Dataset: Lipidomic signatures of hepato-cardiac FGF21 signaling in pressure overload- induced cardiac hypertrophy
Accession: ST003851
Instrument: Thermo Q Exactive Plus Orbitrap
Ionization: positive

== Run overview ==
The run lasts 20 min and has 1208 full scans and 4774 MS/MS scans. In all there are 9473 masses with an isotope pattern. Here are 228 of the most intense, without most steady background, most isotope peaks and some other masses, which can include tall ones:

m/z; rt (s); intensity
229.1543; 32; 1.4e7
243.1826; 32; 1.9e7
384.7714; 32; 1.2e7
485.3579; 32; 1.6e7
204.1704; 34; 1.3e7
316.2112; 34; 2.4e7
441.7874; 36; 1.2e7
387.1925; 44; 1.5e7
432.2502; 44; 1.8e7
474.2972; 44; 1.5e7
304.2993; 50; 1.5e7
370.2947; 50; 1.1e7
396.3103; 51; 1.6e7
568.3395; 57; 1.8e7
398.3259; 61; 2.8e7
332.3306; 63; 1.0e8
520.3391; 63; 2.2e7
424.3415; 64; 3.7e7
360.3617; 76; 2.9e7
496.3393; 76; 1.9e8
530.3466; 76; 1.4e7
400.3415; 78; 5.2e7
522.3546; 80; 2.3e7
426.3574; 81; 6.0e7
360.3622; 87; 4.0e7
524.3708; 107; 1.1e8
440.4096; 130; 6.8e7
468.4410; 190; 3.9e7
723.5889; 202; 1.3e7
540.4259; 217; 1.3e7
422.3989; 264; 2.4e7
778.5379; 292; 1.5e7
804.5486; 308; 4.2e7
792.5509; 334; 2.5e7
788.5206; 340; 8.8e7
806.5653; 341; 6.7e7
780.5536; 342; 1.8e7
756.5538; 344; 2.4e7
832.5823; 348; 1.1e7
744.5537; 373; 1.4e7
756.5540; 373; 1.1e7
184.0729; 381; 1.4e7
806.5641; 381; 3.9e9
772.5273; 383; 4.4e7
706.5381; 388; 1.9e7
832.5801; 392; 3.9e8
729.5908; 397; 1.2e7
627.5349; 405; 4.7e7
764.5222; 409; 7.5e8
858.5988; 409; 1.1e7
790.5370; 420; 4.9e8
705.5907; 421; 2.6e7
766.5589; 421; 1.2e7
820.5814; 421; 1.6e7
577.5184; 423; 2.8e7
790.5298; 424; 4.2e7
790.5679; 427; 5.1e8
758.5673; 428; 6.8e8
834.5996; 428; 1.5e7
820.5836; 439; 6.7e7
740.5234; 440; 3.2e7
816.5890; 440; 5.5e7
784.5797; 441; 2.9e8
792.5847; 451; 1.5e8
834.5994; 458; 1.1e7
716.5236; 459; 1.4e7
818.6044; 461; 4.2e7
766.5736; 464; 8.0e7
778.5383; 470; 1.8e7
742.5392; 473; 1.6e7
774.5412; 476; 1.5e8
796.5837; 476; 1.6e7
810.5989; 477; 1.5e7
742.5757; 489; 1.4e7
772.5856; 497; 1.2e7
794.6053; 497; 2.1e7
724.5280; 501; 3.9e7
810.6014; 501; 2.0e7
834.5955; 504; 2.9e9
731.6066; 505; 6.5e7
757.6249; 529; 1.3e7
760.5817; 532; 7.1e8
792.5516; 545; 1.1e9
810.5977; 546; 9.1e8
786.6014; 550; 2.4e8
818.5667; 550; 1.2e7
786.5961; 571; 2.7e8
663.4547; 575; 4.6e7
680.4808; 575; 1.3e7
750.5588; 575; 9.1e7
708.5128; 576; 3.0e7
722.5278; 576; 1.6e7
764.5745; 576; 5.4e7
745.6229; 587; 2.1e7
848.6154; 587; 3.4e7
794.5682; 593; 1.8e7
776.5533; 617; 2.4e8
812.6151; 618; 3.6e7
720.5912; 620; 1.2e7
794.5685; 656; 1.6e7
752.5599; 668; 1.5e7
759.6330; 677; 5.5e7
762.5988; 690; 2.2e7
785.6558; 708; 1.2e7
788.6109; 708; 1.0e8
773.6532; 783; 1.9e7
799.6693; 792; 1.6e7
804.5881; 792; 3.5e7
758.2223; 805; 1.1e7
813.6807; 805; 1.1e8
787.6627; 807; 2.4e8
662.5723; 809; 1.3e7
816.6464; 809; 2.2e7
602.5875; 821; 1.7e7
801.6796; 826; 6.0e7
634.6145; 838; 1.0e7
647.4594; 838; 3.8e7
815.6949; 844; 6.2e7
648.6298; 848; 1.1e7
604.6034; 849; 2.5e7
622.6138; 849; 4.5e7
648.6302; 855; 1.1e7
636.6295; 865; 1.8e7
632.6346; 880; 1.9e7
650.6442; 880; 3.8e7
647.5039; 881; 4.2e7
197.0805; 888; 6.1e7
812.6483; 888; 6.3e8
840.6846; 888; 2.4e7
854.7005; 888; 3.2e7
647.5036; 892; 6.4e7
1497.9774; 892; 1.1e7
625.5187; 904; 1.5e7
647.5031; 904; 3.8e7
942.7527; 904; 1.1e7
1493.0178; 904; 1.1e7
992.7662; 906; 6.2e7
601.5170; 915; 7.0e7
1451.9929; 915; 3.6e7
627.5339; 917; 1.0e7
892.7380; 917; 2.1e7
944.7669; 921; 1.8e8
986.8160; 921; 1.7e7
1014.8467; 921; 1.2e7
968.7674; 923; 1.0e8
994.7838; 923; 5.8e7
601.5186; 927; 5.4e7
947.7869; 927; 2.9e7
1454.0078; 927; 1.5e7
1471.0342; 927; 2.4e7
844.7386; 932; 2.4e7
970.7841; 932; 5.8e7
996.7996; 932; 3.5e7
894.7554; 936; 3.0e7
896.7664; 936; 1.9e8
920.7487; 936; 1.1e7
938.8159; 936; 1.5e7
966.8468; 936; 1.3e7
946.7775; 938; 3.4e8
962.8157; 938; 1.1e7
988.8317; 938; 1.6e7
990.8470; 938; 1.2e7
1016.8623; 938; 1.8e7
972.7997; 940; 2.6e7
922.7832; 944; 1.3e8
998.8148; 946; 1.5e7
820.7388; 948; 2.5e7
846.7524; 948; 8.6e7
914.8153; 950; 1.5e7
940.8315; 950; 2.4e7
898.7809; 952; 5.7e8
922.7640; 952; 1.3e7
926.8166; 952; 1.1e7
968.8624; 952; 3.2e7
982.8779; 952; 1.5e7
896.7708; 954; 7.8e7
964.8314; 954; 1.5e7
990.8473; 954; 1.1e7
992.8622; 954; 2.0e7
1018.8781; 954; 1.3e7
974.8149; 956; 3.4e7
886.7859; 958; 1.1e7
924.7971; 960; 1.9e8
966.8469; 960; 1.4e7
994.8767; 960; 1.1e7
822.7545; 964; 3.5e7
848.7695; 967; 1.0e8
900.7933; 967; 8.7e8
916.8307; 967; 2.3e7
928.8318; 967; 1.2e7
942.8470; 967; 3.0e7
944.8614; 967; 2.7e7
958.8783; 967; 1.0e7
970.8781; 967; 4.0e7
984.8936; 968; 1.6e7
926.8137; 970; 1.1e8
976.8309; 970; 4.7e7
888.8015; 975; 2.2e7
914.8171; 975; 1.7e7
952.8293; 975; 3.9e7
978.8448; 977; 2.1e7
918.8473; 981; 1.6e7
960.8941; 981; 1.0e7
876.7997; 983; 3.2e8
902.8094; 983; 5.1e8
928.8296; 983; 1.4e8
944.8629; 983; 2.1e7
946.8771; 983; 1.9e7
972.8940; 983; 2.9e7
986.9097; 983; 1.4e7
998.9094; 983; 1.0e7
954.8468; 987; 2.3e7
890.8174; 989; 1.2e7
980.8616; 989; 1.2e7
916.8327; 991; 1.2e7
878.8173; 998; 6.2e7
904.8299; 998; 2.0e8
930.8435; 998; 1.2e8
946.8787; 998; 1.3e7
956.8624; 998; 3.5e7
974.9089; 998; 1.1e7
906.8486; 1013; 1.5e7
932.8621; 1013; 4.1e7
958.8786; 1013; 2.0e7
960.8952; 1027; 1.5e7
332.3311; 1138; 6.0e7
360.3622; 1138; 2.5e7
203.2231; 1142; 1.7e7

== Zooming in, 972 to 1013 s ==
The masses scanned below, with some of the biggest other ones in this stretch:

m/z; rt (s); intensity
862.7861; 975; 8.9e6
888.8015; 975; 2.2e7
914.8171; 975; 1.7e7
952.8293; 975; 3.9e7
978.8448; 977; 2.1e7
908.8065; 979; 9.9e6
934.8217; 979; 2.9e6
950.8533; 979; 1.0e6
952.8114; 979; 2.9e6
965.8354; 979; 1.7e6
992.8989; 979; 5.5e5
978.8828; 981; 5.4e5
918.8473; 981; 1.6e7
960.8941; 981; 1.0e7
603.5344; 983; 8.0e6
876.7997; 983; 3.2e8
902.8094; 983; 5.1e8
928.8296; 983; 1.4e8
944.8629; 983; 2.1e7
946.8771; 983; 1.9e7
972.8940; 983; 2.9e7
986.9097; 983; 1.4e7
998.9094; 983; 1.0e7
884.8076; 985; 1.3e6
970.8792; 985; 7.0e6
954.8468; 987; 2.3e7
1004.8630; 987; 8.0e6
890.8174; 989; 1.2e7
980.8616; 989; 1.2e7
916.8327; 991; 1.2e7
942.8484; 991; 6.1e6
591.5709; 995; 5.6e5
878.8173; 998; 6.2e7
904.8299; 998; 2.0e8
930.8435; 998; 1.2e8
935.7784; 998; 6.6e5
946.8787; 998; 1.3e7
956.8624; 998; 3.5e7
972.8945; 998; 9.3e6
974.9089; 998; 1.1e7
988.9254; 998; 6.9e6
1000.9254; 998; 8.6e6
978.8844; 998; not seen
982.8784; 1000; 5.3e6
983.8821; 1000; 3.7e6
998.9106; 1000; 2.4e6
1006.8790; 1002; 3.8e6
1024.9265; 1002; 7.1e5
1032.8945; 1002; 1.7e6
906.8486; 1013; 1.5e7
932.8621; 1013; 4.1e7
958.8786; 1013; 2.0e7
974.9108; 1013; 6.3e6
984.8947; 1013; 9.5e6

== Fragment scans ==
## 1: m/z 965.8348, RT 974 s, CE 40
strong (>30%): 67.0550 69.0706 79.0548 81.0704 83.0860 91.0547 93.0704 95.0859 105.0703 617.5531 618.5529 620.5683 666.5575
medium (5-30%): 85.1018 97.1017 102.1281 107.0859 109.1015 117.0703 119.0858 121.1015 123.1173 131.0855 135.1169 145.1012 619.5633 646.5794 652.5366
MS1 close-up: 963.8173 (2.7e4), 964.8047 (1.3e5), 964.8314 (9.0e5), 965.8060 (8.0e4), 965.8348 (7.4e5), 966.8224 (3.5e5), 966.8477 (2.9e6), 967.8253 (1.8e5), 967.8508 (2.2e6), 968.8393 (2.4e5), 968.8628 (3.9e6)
Composition C62H110NO6+; not identified further. Confidence 0.97. Class: Glycerolipids. What was isolated is the M+1 isotope of that ion.

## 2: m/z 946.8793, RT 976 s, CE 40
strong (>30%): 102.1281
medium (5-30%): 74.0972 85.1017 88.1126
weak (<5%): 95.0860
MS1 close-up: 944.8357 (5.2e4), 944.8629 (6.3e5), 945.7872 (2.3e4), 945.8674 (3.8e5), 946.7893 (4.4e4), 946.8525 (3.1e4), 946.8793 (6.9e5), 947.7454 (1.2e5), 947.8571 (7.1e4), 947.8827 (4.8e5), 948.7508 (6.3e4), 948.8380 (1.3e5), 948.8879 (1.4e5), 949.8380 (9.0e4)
Tentative composition C60H116NO6+. Confidence 0.83.
Fragment ions:
85.1017 = C6H13+
95.0860 = C7H11+

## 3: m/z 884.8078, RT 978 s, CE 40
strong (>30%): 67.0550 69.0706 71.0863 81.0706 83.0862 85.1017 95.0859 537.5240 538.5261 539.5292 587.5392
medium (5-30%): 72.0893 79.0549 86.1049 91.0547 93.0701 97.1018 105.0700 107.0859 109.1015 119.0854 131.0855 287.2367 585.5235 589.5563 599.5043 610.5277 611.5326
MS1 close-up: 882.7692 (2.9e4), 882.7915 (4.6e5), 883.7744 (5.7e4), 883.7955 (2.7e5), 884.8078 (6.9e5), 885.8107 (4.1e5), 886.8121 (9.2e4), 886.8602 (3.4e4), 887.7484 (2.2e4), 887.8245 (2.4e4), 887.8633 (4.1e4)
Tentative composition C57H106NO5+. Another ion of the same compound would help confirm this. Confidence 0.53.
Fragment ions:
67.0550 = C5H7+
69.0706 = C5H9+
71.0863 = C5H11+
79.0549 = C6H7+
81.0706 = C6H9+
83.0862 = C6H11+
85.1017 = C6H13+
91.0547 = C7H7+
93.0701 = C7H9+
95.0859 = C7H11+
97.1018 = C7H13+
105.0700 = C8H9+
107.0859 = C8H11+
109.1015 = C8H13+
119.0854 = C9H11+
131.0855 = C10H11+
287.2367 = C20H31O+
537.5240 = C35H69O3+
585.5235 = C39H69O3+
587.5392 = C39H71O3+
589.5563 = C39H73O3+
599.5043 = C39H67O4+
611.5326 = C40H69NO3+•

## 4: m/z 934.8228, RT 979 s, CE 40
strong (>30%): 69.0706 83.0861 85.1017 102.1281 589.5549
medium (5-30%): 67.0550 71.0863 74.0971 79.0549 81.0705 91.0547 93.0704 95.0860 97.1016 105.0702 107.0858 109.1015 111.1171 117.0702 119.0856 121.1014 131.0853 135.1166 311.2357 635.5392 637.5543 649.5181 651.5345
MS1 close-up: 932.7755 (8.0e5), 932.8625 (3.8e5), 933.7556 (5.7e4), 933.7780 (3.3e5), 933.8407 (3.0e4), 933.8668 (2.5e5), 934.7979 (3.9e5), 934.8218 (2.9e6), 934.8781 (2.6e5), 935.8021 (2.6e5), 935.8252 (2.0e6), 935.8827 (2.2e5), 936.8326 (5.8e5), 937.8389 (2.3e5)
Tentative composition C61H108NO5+. Confidence 0.59.
Fragment ions:
67.0550 = C5H7+
69.0706 = C5H9+
71.0863 = C5H11+
79.0549 = C6H7+
81.0705 = C6H9+
83.0861 = C6H11+
85.1017 = C6H13+
91.0547 = C7H7+
93.0704 = C7H9+
95.0860 = C7H11+
97.1016 = C7H13+
105.0702 = C8H9+
107.0858 = C8H11+
109.1015 = C8H13+
111.1171 = C8H15+
117.0702 = C9H9+
119.0856 = C9H11+
121.1014 = C9H13+
131.0853 = C10H11+
135.1166 = C10H15+
589.5549 = C39H73O3+
635.5392 = C43H71O3+
637.5543 = C43H73O3+
649.5181 = C43H69O4+
651.5345 = C43H71O4+

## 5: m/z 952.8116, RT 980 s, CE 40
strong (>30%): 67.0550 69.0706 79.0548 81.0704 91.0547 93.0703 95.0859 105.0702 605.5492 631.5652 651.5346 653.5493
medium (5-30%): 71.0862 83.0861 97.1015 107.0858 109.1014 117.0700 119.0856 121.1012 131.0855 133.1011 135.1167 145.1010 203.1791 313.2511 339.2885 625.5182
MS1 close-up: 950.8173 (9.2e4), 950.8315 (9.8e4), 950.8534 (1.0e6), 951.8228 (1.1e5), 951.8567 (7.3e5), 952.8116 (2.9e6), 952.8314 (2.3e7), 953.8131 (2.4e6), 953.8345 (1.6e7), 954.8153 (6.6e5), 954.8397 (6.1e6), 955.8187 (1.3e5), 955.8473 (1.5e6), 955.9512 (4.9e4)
Low-mass fragments fit 145.1010 C11H13+, 135.1167 C10H15+, 133.1011 C10H13+, 131.0855 C10H11+, 121.1012 C9H13+, 119.0856 C9H11+, 117.0700 C9H9+, 109.1014 C8H13+, 107.0858 C8H11+, 105.0702 C8H9+, 97.1015 C7H13+, 95.0859 C7H11+, 93.0703 C7H9+, 91.0547 C7H7+, 83.0861 C6H11+, 81.0704 C6H9+, 79.0548 C6H7+, 71.0862 C5H11+, 69.0706 C5H9+, 67.0550 C5H7+. Commonly read as 91.0547 (benzyl or tropylium), though other structures fit. The spectrum may be mixed.

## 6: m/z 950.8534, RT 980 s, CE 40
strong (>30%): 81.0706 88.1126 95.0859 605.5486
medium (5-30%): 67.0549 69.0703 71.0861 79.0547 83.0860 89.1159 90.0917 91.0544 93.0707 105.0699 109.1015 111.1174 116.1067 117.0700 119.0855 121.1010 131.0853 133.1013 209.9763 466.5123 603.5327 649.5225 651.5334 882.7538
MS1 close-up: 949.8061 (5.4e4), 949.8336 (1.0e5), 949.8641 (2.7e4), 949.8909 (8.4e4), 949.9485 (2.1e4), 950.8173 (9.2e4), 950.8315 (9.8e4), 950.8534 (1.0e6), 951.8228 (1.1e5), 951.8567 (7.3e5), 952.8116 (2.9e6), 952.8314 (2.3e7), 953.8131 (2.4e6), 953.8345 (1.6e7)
Tentative composition C62H112NO5+. Another ion of the same compound would help confirm this. Confidence 0.68.
Fragment ions:
67.0549 = C5H7+
69.0703 = C5H9+
71.0861 = C5H11+
79.0547 = C6H7+
81.0706 = C6H9+
83.0860 = C6H11+
88.1126 = C5H14N+
90.0917 = C4H12NO+
91.0544 = C7H7+
93.0707 = C7H9+
95.0859 = C7H11+
105.0699 = C8H9+
109.1015 = C8H13+
111.1174 = C8H15+
116.1067 = C6H14NO+
117.0700 = C9H9+
119.0855 = C9H11+
121.1010 = C9H13+
131.0853 = C10H11+
133.1013 = C10H13+
651.5334 = C43H71O4+

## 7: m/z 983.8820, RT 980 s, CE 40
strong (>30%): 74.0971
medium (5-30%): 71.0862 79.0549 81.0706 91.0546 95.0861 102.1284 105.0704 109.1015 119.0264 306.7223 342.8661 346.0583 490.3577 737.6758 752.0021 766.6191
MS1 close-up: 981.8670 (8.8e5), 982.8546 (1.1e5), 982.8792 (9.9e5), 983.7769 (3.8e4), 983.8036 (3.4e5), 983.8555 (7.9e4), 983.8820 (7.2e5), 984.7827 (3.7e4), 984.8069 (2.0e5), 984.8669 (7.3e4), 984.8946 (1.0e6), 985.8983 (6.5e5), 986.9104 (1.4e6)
Composition C63H116NO6+; not identified further. Confidence 0.95. Class: Glycerolipids. What was isolated is the M+1 isotope of that ion.

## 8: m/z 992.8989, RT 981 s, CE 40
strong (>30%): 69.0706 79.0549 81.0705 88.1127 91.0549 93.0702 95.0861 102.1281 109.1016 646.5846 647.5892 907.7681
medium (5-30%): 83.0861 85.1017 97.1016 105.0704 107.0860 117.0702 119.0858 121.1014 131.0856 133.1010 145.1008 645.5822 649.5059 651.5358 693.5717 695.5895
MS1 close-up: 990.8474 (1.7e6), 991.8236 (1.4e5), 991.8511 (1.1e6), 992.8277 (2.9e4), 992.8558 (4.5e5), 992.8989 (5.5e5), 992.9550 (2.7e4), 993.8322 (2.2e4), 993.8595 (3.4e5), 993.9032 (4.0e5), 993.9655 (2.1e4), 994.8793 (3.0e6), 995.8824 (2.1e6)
Tentative composition C65H118NO5+. Another ion of the same compound would help confirm this. Confidence 0.63.
Fragment ions:
69.0706 = C5H9+
79.0549 = C6H7+
81.0705 = C6H9+
83.0861 = C6H11+
85.1017 = C6H13+
88.1127 = C5H14N+
91.0549 = C7H7+
93.0702 = C7H9+
95.0861 = C7H11+
97.1016 = C7H13+
102.1281 = C6H16N+
105.0704 = C8H9+
107.0860 = C8H11+
109.1016 = C8H13+
117.0702 = C9H9+
119.0858 = C9H11+
121.1014 = C9H13+
131.0856 = C10H11+
133.1010 = C10H13+
145.1008 = C11H13+
645.5822 = C42H77O4+
647.5892 = C41H77NO4+•
651.5358 = C43H71O4+
693.5717 = C45H75NO4+•
695.5895 = C45H77NO4+•

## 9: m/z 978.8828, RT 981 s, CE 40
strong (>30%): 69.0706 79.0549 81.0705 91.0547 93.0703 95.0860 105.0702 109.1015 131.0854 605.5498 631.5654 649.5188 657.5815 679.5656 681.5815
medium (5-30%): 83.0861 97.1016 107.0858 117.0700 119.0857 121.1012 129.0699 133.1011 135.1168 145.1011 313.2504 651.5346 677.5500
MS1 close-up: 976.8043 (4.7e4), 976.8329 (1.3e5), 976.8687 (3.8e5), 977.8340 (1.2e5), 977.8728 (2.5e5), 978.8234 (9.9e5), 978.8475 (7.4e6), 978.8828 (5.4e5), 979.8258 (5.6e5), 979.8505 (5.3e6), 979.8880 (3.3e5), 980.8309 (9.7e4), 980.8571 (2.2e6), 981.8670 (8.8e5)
Tentative composition C64H116NO5+. Another ion of the same compound would help confirm this. Confidence 0.72. The spectrum may be mixed.
Fragment ions:
69.0706 = C5H9+
79.0549 = C6H7+
81.0705 = C6H9+
83.0861 = C6H11+
91.0547 = C7H7+
93.0703 = C7H9+
95.0860 = C7H11+
97.1016 = C7H13+
105.0702 = C8H9+
107.0858 = C8H11+
109.1015 = C8H13+
117.0700 = C9H9+
119.0857 = C9H11+
121.1012 = C9H13+
129.0699 = C10H9+
131.0854 = C10H11+
133.1011 = C10H13+
135.1168 = C10H15+
145.1011 = C11H13+
605.5498 = C39H73O4+
631.5654 = C41H75O4+
651.5346 = C43H71O4+
657.5815 = C43H77O4+
679.5656 = C45H75O4+
681.5815 = C45H77O4+

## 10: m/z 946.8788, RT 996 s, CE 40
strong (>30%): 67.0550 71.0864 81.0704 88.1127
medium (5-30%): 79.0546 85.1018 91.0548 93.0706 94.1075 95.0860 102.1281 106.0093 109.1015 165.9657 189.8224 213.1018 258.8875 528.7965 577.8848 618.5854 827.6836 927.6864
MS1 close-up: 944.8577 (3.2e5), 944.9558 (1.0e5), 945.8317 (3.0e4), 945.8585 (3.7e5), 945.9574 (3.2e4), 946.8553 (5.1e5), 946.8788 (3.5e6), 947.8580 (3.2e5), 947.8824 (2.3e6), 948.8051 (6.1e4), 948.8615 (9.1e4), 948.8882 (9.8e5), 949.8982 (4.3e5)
Tentative composition C60H116NO6+. Confidence 0.78.
Fragment ions:
67.0550 = C5H7+
71.0864 = C5H11+
79.0546 = C6H7+
81.0704 = C6H9+
85.1018 = C6H13+
91.0548 = C7H7+
93.0706 = C7H9+
95.0860 = C7H11+
109.1015 = C8H13+
618.5854 = C40H76NO3+

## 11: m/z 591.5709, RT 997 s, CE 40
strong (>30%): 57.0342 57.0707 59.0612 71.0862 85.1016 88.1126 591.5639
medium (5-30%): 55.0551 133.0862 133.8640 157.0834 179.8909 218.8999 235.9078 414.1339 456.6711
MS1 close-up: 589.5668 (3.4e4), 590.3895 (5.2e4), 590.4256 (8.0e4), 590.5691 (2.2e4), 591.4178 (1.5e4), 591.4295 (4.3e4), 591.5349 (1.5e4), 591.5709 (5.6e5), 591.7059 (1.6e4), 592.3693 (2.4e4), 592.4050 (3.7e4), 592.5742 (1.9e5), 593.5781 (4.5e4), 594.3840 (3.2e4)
Low-mass fragments fit 88.1126 C5H14N+, 85.1016 C6H13+, 71.0862 C5H11+, 59.0612 C2H7N2+, 57.0707 C4H9+, 57.0342 C3H5O+, 55.0551 C4H7+.

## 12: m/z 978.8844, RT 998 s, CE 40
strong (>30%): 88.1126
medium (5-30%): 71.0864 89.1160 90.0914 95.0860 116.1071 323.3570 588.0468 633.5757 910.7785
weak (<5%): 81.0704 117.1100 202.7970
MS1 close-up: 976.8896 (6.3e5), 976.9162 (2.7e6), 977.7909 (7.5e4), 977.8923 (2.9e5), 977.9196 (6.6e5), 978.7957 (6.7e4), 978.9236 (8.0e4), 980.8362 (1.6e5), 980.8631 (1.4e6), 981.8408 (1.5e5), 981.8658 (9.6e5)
Tentative composition C64H116NO5+. Another ion of the same compound would help confirm this. Confidence 0.51.
Fragment ions:
71.0864 = C5H11+
81.0704 = C6H9+
88.1126 = C5H14N+
90.0914 = C4H12NO+
95.0860 = C7H11+
116.1071 = C6H14NO+

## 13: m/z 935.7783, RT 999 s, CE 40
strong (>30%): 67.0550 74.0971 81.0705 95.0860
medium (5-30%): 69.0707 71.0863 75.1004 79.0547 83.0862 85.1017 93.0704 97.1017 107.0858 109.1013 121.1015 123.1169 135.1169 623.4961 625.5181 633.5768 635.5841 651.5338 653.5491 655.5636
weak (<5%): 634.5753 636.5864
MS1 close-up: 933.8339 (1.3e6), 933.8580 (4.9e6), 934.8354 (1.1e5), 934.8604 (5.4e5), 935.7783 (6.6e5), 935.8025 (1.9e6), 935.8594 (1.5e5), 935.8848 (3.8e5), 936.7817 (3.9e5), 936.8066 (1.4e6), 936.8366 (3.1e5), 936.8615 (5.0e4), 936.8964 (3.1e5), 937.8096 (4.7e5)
Low-mass fragments fit 135.1169 C10H15+, 123.1169 C9H15+, 121.1015 C9H13+, 109.1013 C8H13+, 107.0858 C8H11+, 97.1017 C7H13+, 95.0860 C7H11+, 93.0704 C7H9+, 85.1017 C6H13+, 83.0862 C6H11+, 81.0705 C6H9+, 79.0547 C6H7+, 74.0971 C4H12N+, 71.0863 C5H11+, 69.0707 C5H9+, 67.0550 C5H7+. The spectrum may be mixed.

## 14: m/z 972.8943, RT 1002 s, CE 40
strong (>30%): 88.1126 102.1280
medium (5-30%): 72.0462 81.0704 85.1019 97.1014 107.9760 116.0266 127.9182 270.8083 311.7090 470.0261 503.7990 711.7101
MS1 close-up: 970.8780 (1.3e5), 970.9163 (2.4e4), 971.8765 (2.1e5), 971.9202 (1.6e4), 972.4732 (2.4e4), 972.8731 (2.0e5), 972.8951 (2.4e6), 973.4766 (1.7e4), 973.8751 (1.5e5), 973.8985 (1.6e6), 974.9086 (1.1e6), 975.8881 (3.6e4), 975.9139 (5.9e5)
Composition C62H118NO6+; not identified further. A better scan would help confirm this. Confidence 0.92.
Fragment ions:
81.0704 = C6H9+
85.1019 = C6H13+
97.1014 = C7H13+

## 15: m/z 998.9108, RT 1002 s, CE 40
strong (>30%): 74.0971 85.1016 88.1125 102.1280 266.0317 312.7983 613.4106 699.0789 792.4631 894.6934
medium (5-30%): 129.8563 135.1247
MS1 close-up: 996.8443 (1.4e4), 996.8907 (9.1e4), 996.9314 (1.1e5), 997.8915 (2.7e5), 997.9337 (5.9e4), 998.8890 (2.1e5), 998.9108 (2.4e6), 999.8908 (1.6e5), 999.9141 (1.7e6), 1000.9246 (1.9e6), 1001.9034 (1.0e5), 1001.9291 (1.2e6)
Tentative composition C64H120NO6+. Confidence 0.74.
Fragment ions:
85.1016 = C6H13+

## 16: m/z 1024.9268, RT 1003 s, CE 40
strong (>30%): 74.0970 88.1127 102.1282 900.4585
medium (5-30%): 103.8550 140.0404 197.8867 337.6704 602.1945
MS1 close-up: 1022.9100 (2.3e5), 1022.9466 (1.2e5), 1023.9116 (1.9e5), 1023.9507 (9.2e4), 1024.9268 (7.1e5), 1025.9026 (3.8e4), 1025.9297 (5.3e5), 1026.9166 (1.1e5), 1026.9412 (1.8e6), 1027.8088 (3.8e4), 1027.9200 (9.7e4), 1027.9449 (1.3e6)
Tentative composition C66H122NO6+. Confidence 0.71.

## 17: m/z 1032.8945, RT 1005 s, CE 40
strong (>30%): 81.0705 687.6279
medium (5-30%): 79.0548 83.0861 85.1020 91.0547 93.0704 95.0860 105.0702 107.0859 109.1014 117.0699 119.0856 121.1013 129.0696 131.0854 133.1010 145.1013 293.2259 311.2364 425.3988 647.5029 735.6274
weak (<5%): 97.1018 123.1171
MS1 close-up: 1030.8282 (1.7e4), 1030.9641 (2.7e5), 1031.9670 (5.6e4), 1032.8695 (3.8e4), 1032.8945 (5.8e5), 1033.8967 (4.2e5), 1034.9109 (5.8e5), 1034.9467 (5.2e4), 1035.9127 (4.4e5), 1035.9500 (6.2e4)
Tentative composition C67H118NO6+.
Fragment ions:
79.0548 = C6H7+
81.0705 = C6H9+
83.0861 = C6H11+
85.1020 = C6H13+
91.0547 = C7H7+
93.0704 = C7H9+
95.0860 = C7H11+
97.1018 = C7H13+
105.0702 = C8H9+
107.0859 = C8H11+
109.1014 = C8H13+
117.0699 = C9H9+
119.0856 = C9H11+
121.1013 = C9H13+
123.1171 = C9H15+
129.0696 = C10H9+
131.0854 = C10H11+
133.1010 = C10H13+
145.1013 = C11H13+
293.2259 = C22H29+
311.2364 = C22H31O+
425.3988 = C27H53O3+
647.5029 = C43H67O4+
687.6279 = C45H83O4+
735.6274 = C49H83O4+

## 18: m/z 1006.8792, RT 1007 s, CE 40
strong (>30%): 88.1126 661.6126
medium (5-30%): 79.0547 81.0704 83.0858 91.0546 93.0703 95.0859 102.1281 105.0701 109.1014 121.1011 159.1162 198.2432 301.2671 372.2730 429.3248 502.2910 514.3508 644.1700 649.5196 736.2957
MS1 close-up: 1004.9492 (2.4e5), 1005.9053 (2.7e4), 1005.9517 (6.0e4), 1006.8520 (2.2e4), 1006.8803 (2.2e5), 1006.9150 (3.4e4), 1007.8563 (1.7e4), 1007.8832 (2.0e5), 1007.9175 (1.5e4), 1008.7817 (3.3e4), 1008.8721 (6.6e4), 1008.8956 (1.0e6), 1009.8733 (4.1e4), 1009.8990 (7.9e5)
Composition C65H116NO6+; not identified further. Confidence 1.00. Class: Glycerolipids.
Fragment ions:
79.0547 = C6H7+
81.0704 = C6H9+
83.0858 = C6H11+
91.0546 = C7H7+
93.0703 = C7H9+
95.0859 = C7H11+
105.0701 = C8H9+
109.1014 = C8H13+
121.1011 = C9H13+
649.5196 = C43H69O4+
661.6126 = C43H81O4+

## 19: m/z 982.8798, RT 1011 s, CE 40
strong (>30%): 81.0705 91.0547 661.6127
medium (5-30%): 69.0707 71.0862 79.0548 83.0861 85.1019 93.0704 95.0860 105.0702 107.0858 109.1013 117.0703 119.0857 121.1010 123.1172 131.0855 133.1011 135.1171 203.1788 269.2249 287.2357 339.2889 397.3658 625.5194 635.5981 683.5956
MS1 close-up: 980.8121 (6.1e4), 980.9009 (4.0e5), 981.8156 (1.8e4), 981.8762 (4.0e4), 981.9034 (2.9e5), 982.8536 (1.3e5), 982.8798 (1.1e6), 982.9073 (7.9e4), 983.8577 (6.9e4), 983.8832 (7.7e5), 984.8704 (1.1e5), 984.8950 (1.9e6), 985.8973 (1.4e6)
Level 3: TG 60:5 | C63H112O6 | [M+NH4]+. Only the total of carbons and double bonds is known.
Fragment ions:
69.0707 = C5H9+
71.0862 = C5H11+
79.0548 = C6H7+
81.0705 = C6H9+
83.0861 = C6H11+
85.1019 = C6H13+
91.0547 = C7H7+
93.0704 = C7H9+
95.0860 = C7H11+
105.0702 = C8H9+
107.0858 = C8H11+
109.1013 = C8H13+
117.0703 = C9H9+
119.0857 = C9H11+
121.1010 = C9H13+
123.1172 = C9H15+
131.0855 = C10H11+
133.1011 = C10H13+
135.1171 = C10H15+
339.2889 = C21H39O3+
625.5194 = C41H69O4+
635.5981 = C41H79O4+
661.6127 = C43H81O4+
683.5956 = C45H79O4+

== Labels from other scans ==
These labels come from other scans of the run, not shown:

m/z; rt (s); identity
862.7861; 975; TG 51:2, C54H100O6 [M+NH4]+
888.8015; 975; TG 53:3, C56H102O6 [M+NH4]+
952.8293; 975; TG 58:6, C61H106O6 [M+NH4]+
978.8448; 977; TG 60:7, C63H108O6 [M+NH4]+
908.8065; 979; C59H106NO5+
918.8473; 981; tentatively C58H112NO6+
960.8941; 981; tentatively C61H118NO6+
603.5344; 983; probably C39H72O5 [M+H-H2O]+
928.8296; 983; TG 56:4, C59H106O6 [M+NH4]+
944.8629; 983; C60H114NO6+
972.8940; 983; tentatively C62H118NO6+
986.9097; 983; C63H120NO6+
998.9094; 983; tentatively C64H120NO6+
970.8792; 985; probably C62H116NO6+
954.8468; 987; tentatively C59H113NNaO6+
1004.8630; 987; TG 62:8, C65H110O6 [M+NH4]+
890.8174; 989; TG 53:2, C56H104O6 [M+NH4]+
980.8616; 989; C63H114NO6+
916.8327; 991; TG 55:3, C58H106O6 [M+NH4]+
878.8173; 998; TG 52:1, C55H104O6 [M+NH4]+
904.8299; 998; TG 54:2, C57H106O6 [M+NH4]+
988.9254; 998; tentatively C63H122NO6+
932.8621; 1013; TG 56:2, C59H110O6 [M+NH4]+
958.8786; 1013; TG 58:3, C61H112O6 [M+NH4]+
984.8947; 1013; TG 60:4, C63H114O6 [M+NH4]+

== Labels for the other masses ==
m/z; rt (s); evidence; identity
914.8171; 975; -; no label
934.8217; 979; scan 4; tentatively C61H108NO5+
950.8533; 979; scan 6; tentatively C62H112NO5+
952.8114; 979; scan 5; no label
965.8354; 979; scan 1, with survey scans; probably an isotope peak of 964.8318
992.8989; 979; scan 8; tentatively C65H118NO5+
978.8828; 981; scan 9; tentatively C64H116NO5+ (the spectrum may be mixed)
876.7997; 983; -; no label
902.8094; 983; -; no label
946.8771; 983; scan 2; tentatively C60H116NO6+
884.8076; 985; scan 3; tentatively C57H106NO5+
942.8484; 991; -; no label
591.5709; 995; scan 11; no label
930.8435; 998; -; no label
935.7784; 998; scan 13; no label
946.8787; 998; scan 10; tentatively C60H116NO6+
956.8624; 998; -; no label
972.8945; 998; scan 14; probably C62H118NO6+
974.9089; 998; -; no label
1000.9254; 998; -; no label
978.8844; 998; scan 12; tentatively C64H116NO5+ (not in the survey scan, so doubtful)
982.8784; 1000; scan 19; TG 60:5, C63H112O6 [M+NH4]+
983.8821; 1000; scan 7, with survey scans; probably an isotope peak of 982.8784
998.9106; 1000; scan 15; tentatively C64H120NO6+
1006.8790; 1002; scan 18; C65H116NO6+
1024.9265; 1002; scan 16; tentatively C66H122NO6+
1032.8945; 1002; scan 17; tentatively C67H118NO6+
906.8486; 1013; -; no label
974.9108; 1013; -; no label